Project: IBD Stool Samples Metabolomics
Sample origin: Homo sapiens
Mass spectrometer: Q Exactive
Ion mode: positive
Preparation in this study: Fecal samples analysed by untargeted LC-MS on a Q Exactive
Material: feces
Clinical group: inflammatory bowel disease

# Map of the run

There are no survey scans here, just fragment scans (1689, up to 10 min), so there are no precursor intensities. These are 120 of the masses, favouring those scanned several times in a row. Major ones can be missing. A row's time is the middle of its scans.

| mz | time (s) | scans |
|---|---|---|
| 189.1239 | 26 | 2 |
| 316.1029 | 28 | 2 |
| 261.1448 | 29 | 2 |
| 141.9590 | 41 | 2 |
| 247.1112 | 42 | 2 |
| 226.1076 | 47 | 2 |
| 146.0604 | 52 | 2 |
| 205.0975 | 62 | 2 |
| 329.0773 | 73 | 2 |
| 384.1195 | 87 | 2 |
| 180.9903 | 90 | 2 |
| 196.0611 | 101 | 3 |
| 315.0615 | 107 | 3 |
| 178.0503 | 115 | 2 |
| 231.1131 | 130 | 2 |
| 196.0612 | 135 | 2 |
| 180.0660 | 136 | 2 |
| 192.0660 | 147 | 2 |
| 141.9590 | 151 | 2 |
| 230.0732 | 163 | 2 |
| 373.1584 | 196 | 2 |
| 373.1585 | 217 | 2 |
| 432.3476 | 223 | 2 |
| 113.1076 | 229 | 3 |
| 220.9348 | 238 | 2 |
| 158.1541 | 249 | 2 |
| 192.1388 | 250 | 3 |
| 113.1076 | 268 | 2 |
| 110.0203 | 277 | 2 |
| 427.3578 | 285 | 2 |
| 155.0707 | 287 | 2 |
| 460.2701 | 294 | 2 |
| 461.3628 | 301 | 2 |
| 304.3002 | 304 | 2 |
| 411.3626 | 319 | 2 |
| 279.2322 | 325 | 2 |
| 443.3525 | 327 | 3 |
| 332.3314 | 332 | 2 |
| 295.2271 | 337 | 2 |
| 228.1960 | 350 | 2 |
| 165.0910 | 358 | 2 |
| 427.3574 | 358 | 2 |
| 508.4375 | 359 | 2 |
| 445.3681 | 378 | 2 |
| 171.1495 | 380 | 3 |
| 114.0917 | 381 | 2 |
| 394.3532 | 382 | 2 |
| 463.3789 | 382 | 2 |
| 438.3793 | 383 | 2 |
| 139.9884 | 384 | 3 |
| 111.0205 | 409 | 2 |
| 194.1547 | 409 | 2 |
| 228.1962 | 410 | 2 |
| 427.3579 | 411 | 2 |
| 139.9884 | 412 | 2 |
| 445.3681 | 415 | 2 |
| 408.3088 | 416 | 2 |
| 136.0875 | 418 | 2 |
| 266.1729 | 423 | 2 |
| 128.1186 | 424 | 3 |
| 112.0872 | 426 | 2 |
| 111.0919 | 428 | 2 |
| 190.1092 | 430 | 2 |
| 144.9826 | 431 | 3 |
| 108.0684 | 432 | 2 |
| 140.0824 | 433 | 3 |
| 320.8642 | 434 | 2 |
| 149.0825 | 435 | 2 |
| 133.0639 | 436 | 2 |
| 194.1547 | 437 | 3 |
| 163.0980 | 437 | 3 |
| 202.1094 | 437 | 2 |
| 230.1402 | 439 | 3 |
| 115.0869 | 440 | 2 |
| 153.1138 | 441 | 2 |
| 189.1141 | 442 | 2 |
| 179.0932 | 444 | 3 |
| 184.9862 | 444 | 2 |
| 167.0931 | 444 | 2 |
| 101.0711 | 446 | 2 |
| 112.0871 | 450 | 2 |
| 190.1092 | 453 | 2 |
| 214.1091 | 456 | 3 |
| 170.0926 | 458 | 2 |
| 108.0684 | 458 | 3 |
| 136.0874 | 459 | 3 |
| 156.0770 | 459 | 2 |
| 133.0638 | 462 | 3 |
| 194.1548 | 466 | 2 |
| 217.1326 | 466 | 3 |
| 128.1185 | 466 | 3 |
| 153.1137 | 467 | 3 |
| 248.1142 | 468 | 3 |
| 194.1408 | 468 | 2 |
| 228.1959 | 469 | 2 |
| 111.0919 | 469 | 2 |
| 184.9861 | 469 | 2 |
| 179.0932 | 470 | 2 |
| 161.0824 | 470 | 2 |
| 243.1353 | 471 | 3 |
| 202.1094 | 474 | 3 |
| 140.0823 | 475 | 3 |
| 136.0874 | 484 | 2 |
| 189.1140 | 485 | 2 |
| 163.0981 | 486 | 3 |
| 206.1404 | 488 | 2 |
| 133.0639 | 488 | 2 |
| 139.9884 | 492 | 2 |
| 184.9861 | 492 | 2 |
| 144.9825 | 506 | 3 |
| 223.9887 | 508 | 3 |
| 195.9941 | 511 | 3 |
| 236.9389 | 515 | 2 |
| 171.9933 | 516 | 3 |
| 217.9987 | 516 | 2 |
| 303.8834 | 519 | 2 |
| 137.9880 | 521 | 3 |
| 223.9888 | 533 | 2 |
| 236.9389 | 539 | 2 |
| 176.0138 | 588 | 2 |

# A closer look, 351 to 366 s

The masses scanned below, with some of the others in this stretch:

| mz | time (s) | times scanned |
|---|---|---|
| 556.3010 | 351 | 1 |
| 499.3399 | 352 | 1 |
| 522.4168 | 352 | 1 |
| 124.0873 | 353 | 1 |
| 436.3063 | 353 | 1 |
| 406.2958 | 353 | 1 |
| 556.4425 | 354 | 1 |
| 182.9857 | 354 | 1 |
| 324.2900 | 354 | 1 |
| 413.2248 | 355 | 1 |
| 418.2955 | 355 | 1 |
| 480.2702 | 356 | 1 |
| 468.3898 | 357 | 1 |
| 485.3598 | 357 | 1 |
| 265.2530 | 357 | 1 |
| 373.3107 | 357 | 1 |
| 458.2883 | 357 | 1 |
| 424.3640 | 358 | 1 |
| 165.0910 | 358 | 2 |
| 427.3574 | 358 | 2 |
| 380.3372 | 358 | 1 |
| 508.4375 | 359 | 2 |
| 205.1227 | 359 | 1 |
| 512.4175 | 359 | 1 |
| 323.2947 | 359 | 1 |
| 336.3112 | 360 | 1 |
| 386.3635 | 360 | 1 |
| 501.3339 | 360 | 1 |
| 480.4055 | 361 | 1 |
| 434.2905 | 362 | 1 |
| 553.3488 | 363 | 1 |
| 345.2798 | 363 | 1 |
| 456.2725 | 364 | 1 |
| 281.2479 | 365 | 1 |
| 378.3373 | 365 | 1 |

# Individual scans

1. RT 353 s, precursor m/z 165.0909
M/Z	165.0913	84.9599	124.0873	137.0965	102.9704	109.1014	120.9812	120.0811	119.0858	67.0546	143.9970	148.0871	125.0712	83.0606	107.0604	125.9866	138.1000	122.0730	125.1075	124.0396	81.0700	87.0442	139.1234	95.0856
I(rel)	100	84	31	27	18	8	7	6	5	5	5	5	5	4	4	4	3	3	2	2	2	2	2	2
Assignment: Likely formula C10H12O2 ([M+H]+, ion C10H13O2+).

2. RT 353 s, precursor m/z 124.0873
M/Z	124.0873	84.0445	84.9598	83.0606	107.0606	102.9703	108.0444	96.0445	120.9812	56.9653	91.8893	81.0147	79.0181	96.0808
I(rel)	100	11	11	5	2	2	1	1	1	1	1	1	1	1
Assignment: Best ion formula, uncertain: C6H10N3+. This spectrum alone may not be enough to confirm it.

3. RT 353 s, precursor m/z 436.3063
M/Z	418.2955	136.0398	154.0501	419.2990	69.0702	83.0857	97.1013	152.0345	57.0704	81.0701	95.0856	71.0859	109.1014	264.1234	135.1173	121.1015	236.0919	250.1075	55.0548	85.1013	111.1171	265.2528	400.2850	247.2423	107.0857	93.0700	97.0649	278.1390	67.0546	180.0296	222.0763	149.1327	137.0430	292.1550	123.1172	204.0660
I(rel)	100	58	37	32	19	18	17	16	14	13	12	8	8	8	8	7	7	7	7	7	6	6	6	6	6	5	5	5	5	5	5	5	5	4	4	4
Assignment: Composition C25H42NO5+; not identified further. Confidence 1.00.
Annotated peaks:
- 418.2955 C25H40NO4+ loss of H2O
- 400.2850 C25H38NO3+ loss of 2 H2O
- 292.1550 C16H22NO4+ loss of C9H20O
- 278.1390 C15H20NO4+ loss of C10H22O
- 265.2528 C18H33O+ loss of C7H9NO4
- 264.1234 C14H18NO4+ loss of C11H24O
- 250.1075 C13H16NO4+ loss of C12H26O
- 247.2423 C18H31+ loss of C7H11NO5
- 236.0919 C12H14NO4+
- 222.0763 C11H12NO4+
- 204.0660 C11H10NO3+
- 180.0296 C8H6NO4+
- 154.0501 C7H8NO3+
- 152.0345 C7H6NO3+
- 149.1327 C11H17+
- 136.0398 C7H6NO2+
- 135.1173 C10H15+
- 123.1172 C9H15+
- 121.1015 C9H13+
- 111.1171 C8H15+
- 109.1014 C8H13+
- 107.0857 C8H11+
- 97.1013 C7H13+
- 97.0649 C6H9O+
- 95.0856 C7H11+
- 93.0700 C7H9+
- 85.1013 C6H13+
- 83.0857 C6H11+
- 81.0701 C6H9+
- 71.0859 C5H11+
- 69.0702 C5H9+
- 67.0546 C5H7+
- 57.0704 C4H9+
- 55.0548 C4H7+

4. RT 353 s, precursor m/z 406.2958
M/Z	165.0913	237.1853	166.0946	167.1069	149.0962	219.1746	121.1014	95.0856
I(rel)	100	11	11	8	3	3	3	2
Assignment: Composition C24H40NO4+; not identified further. Confidence 1.00.
Annotated peaks:
- 237.1853 C15H25O2+ loss of C9H15NO2
- 167.1069 C10H15O2+
- 165.0913 C10H13O2+

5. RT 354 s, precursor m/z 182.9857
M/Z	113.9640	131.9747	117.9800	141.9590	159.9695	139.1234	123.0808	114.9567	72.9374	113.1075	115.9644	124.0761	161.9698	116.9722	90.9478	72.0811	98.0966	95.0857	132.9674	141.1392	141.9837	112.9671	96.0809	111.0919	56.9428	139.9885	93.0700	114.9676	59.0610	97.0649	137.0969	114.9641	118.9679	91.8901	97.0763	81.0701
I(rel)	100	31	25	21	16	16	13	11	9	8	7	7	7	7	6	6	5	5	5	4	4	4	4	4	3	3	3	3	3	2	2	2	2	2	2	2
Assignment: Likely inorganic or metal-containing ion. Confidence 0.80.

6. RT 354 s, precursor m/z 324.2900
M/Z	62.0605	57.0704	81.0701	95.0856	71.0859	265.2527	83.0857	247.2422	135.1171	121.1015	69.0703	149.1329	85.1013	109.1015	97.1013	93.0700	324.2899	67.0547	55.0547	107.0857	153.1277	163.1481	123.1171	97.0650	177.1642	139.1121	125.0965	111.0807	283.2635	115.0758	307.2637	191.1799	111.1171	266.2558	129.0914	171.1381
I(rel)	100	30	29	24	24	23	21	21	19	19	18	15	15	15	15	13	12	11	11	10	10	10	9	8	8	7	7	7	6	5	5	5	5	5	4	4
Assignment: [M+H]+ of NAE 18:2, C20H37NO2 (rule-based lipid annotation).
Annotated peaks:
- 324.2899 precursor
- 307.2637 C20H35O2+ loss of NH3
- 283.2635 C18H35O2+ loss of C2H3N
- 265.2527 C18H33O+ loss of C2H5NO
- 247.2422 C18H31+ loss of C2H7NO2
- 191.1799 C14H23+ loss of C6H15NO2
- 177.1642 C13H21+ loss of C7H17NO2
- 171.1381 C10H19O2+ loss of C10H19N
- 163.1481 C12H19+ loss of C8H19NO2
- 153.1277 C10H17O+ loss of C10H21NO
- 149.1329 C11H17+ loss of C9H21NO2
- 139.1121 C9H15O+ loss of C11H23NO
- 135.1171 C10H15+ loss of C10H23NO2
- 129.0914 C7H13O2+ loss of C13H25N
- 125.0965 C8H13O+ loss of C12H25NO
- 123.1171 C9H15+
- 121.1015 C9H13+
- 115.0758 C6H11O2+
- 111.1171 C8H15+
- 111.0807 C7H11O+
- 109.1015 C8H13+
- 107.0857 C8H11+
- 97.1013 C7H13+
- 97.0650 C6H9O+
- 95.0856 C7H11+
- 93.0700 C7H9+
- 85.1013 C6H13+
- 83.0857 C6H11+
- 81.0701 C6H9+
- 71.0859 C5H11+
- 69.0703 C5H9+
- 67.0547 C5H7+
- 62.0605 C2H8NO+
- 57.0704 C4H9+
- 55.0547 C4H7+

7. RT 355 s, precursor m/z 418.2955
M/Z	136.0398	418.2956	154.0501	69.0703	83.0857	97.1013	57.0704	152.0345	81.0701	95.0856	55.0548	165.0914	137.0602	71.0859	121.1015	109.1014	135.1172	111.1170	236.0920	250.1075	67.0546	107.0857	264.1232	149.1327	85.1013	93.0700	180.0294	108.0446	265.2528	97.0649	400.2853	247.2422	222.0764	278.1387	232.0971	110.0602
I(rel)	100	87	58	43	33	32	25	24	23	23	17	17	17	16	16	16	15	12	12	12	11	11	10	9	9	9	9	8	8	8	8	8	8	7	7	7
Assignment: Composition C25H40NO4+; not identified further. Confidence 1.00. Likely class: Benzene and substituted derivatives.
Annotated peaks:
- 418.2956 precursor
- 400.2853 C25H38NO3+ loss of H2O
- 278.1387 C15H20NO4+ loss of C10H20
- 265.2528 C18H33O+ loss of C7H7NO3
- 264.1232 C14H18NO4+ loss of C11H22
- 250.1075 C13H16NO4+ loss of C12H24
- 247.2422 C18H31+ loss of C7H9NO4
- 236.0920 C12H14NO4+ loss of C13H26
- 232.0971 C13H14NO3+ loss of C12H26O
- 222.0764 C11H12NO4+ loss of C14H28
- 180.0294 C8H6NO4+
- 165.0914 C10H13O2+
- 154.0501 C7H8NO3+
- 152.0345 C7H6NO3+
- 149.1327 C11H17+
- 137.0602 C8H9O2+
- 136.0398 C7H6NO2+
- 135.1172 C10H15+
- 121.1015 C9H13+
- 111.1170 C8H15+
- 110.0602 C6H8NO+
- 109.1014 C8H13+
- 108.0446 C6H6NO+
- 107.0857 C8H11+
- 97.1013 C7H13+
- 97.0649 C6H9O+
- 95.0856 C7H11+
- 93.0700 C7H9+
- 85.1013 C6H13+
- 83.0857 C6H11+
- 81.0701 C6H9+
- 71.0859 C5H11+
- 69.0703 C5H9+
- 67.0546 C5H7+
- 57.0704 C4H9+
- 55.0548 C4H7+

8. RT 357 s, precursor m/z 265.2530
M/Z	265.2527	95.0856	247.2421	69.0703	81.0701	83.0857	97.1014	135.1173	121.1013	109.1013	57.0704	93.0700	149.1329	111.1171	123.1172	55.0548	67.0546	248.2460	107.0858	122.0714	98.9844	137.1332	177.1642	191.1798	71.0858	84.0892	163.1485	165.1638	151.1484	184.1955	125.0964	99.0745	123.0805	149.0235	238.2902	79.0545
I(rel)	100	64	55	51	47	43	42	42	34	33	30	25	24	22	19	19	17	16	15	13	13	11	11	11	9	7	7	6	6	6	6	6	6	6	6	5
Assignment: Composition C18H33O+; not identified further. Confidence 1.00.
Annotated peaks:
- 265.2527 precursor
- 247.2421 C18H31+ loss of H2O
- 191.1798 C14H23+ loss of C4H10O
- 177.1642 C13H21+ loss of C5H12O
- 165.1638 C12H21+ loss of C6H12O
- 163.1485 C12H19+ loss of C6H14O
- 151.1484 C11H19+ loss of C7H14O
- 149.1329 C11H17+ loss of C7H16O
- 137.1332 C10H17+ loss of C8H16O
- 135.1173 C10H15+ loss of C8H18O
- 125.0964 C8H13O+ loss of C10H20
- 123.1172 C9H15+ loss of C9H18O
- 123.0805 C8H11O+ loss of C10H22
- 121.1013 C9H13+ loss of C9H20O
- 111.1171 C8H15+ loss of C10H18O
- 109.1013 C8H13+ loss of C10H20O
- 107.0858 C8H11+ loss of C10H22O
- 97.1014 C7H13+ loss of C11H20O
- 95.0856 C7H11+ loss of C11H22O
- 93.0700 C7H9+ loss of C11H24O
- 83.0857 C6H11+ loss of C12H22O
- 81.0701 C6H9+ loss of C12H24O
- 79.0545 C6H7+ loss of C12H26O
- 71.0858 C5H11+ loss of C13H22O
- 69.0703 C5H9+ loss of C13H24O
- 67.0546 C5H7+ loss of C13H26O
- 57.0704 C4H9+
- 55.0548 C4H7+

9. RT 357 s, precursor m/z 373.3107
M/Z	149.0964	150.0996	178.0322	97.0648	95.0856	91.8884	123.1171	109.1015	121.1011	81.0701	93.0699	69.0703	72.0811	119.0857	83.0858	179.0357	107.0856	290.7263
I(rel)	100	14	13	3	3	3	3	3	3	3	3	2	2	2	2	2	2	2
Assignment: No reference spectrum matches. Tentative formulas, best first: C25H41O2+, score 0.49. By mass alone: 149.0964 C10H13O+.

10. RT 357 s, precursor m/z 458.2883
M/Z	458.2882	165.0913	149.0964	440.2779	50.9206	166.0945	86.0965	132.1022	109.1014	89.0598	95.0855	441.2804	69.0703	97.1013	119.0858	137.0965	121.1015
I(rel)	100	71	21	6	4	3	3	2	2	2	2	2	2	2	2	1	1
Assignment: Likely formula C25H41NO5 ([M+Na]+, ion C25H41NNaO5+). Confidence 0.85. Likely class: Benzene and substituted derivatives. Another ion of the same compound would help confirm this.
Annotated peaks:
- 458.2882 precursor
- 440.2779 C25H39NNaO4+ loss of H2O
- 165.0913 C10H13O2+
- 149.0964 C10H13O+

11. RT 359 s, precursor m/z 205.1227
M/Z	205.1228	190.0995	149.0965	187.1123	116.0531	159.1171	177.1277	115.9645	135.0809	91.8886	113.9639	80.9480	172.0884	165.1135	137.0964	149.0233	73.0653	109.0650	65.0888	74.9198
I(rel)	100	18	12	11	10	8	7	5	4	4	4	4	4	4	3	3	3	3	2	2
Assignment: Likely formula C13H16O2 ([M+H]+, ion C13H17O2+). Confidence 0.86.
Possible structures for C13H16O2 [M+H]+ (probability):
- 2,5,7,8-tetramethyl-2H-chromen-6-ol, Cc1c(C)c2c(c(C)c1O)C=CC(C)O2 41%
- 5-methoxy-2,6,7-trimethyl-2,3-dihydroinden-1-one, COc1cc2c(c(C)c1C)C(=O)C(C)C2 6%
- something else 53%
Annotated peaks:
- 205.1228 precursor
- 190.0995 C12H14O2+•
- 187.1123 C13H15O+ loss of H2O
- 177.1277 C12H17O+ loss of CO
- 172.0884 C12H12O+•
- 159.1171 C12H15+ loss of CH2O2
- 149.0965 C10H13O+ loss of C3H4O
- 137.0964 C9H13O+ loss of C4H4O
- 135.0809 C9H11O+ loss of C4H6O
- 109.0650 C7H9O+ loss of C6H8O
- 73.0653 C4H9O+ loss of C9H8O

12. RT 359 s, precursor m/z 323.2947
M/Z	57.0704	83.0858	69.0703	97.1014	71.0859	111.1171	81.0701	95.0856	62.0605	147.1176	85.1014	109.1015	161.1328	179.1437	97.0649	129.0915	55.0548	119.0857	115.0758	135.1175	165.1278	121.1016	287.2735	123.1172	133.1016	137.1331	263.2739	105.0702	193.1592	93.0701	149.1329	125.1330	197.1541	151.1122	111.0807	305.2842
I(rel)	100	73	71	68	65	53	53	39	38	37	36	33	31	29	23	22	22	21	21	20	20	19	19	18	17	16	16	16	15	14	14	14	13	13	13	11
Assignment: Composition C21H39O2+; not identified further. Confidence 1.00. Likely class: Fatty Acyls.
Annotated peaks:
- 305.2842 C21H37O+ loss of H2O
- 287.2735 C21H35+ loss of 2 H2O
- 263.2739 C19H35+ loss of C2H4O2
- 197.1541 C12H21O2+ loss of C9H18
- 193.1592 C13H21O+ loss of C8H18O
- 179.1437 C12H19O+ loss of C9H20O
- 165.1278 C11H17O+ loss of C10H22O
- 161.1328 C12H17+
- 151.1122 C10H15O+ loss of C11H24O
- 149.1329 C11H17+ loss of C10H22O2
- 147.1176 C11H15+
- 137.1331 C10H17+ loss of C11H22O2
- 135.1175 C10H15+ loss of C11H24O2
- 133.1016 C10H13+
- 129.0915 C7H13O2+ loss of C14H26
- 125.1330 C9H17+ loss of C12H22O2
- 123.1172 C9H15+
- 121.1016 C9H13+
- 119.0857 C9H11+
- 115.0758 C6H11O2+
- 111.1171 C8H15+
- 111.0807 C7H11O+
- 109.1015 C8H13+
- 105.0702 C8H9+
- 97.1014 C7H13+
- 97.0649 C6H9O+
- 95.0856 C7H11+
- 93.0701 C7H9+
- 85.1014 C6H13+
- 83.0858 C6H11+
- 81.0701 C6H9+
- 71.0859 C5H11+
- 69.0703 C5H9+
- 57.0704 C4H9+
- 55.0548 C4H7+

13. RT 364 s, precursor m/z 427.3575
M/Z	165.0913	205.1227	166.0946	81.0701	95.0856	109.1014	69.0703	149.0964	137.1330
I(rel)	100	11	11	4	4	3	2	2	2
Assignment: Composition C29H47O2+; not identified further. Confidence 1.00.
Annotated peaks:
- 205.1227 C13H17O2+
- 165.0913 C10H13O2+
- 95.0856 C7H11+
- 81.0701 C6H9+

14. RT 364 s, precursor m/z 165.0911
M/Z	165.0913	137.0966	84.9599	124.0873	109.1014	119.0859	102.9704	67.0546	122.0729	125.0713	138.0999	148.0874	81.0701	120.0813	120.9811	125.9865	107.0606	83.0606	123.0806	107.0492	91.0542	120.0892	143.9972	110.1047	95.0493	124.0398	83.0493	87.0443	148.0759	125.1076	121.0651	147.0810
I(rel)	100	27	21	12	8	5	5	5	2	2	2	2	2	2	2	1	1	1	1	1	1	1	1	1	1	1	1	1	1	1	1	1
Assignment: Composition C10H13O2+; not identified further. May be an in-source fragment. Confidence 0.97.
Annotated peaks:
- 165.0913 precursor
- 137.0966 C9H13O+ loss of CO
- 119.0859 C9H11+ loss of CH2O2
- 109.1014 C8H13+ loss of C2O2
- 81.0701 C6H9+ loss of C4H4O2
- 67.0546 C5H7+ loss of C5H6O2

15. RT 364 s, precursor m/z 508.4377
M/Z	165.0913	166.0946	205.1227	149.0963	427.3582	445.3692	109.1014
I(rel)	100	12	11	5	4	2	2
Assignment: Likely formula C31H54O4 ([M+NH4]+, ion C31H58NO4+). Confidence 0.87.
Annotated peaks:
- 427.3582 C29H47O2+
- 205.1227 C13H17O2+
- 165.0913 C10H13O2+
- 149.0963 C10H13O+

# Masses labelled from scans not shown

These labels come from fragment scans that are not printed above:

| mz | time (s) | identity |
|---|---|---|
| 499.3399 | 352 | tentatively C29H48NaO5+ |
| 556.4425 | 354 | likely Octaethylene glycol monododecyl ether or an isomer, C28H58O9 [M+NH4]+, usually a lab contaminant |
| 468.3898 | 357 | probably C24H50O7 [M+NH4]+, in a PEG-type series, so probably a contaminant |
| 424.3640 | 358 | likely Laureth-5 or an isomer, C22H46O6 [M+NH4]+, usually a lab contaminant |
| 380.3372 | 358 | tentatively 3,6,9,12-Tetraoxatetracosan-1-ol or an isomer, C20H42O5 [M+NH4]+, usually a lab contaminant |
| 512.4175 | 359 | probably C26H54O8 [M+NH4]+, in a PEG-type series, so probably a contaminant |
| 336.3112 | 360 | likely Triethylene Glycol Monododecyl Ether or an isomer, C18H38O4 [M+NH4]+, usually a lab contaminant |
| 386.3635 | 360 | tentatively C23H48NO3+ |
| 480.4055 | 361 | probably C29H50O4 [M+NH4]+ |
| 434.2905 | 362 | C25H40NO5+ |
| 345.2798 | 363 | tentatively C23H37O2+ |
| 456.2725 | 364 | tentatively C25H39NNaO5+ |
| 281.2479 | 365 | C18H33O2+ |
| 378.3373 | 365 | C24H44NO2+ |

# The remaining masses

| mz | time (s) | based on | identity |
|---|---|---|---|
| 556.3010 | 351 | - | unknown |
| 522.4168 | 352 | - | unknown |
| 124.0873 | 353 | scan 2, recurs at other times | tentatively C6H10N3+ (perhaps background, or a peak's tail) |
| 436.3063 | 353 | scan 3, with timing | probably [M+H]+ of the molecule that gives 458.2883 (C25H41NO5) |
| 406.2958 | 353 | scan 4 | C24H40NO4+ |
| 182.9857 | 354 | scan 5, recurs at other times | probably an inorganic or metal-containing ion (perhaps background, or a peak's tail) |
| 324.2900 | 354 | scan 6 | NAE 18:2, C20H37NO2 [M+H]+ |
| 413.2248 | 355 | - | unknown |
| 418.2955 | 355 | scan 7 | C25H40NO4+ |
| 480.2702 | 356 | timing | probably [M+2Na-H]+ of the molecule that gives 458.2883 (C25H41NO5) |
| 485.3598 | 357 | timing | probably [M+Na]+ of the molecule that gives 480.4055 (C29H50O4) |
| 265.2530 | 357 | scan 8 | C18H33O+ |
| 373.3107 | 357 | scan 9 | unknown |
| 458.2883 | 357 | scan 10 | probably C25H41NO5 [M+Na]+ |
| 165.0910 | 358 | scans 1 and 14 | probably C10H12O2 [M+H]+ |
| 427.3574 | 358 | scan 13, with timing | probably [M+H-2H2O]+ of the molecule that gives 480.4055 (C29H50O4) |
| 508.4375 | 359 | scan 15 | probably C31H54O4 [M+NH4]+ |
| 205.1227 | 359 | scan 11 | probably C13H16O2 [M+H]+ |
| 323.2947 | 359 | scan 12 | C21H39O2+ |
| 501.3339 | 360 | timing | probably [M+K]+ of the molecule that gives 480.4055 (C29H50O4) |
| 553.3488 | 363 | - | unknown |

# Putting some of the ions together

- At 357 s, 3 masses probably come from one molecule, C25H41NO5: 458.2883 [M+Na]+, 436.3063 [M+H]+ and 480.2702 [M+2Na-H]+.
- At 361 s, 4 masses probably come from one molecule, C29H50O4: 480.4055 [M+NH4]+, 485.3598 [M+Na]+, 501.3339 [M+K]+ and 427.3574 [M+H-2H2O]+.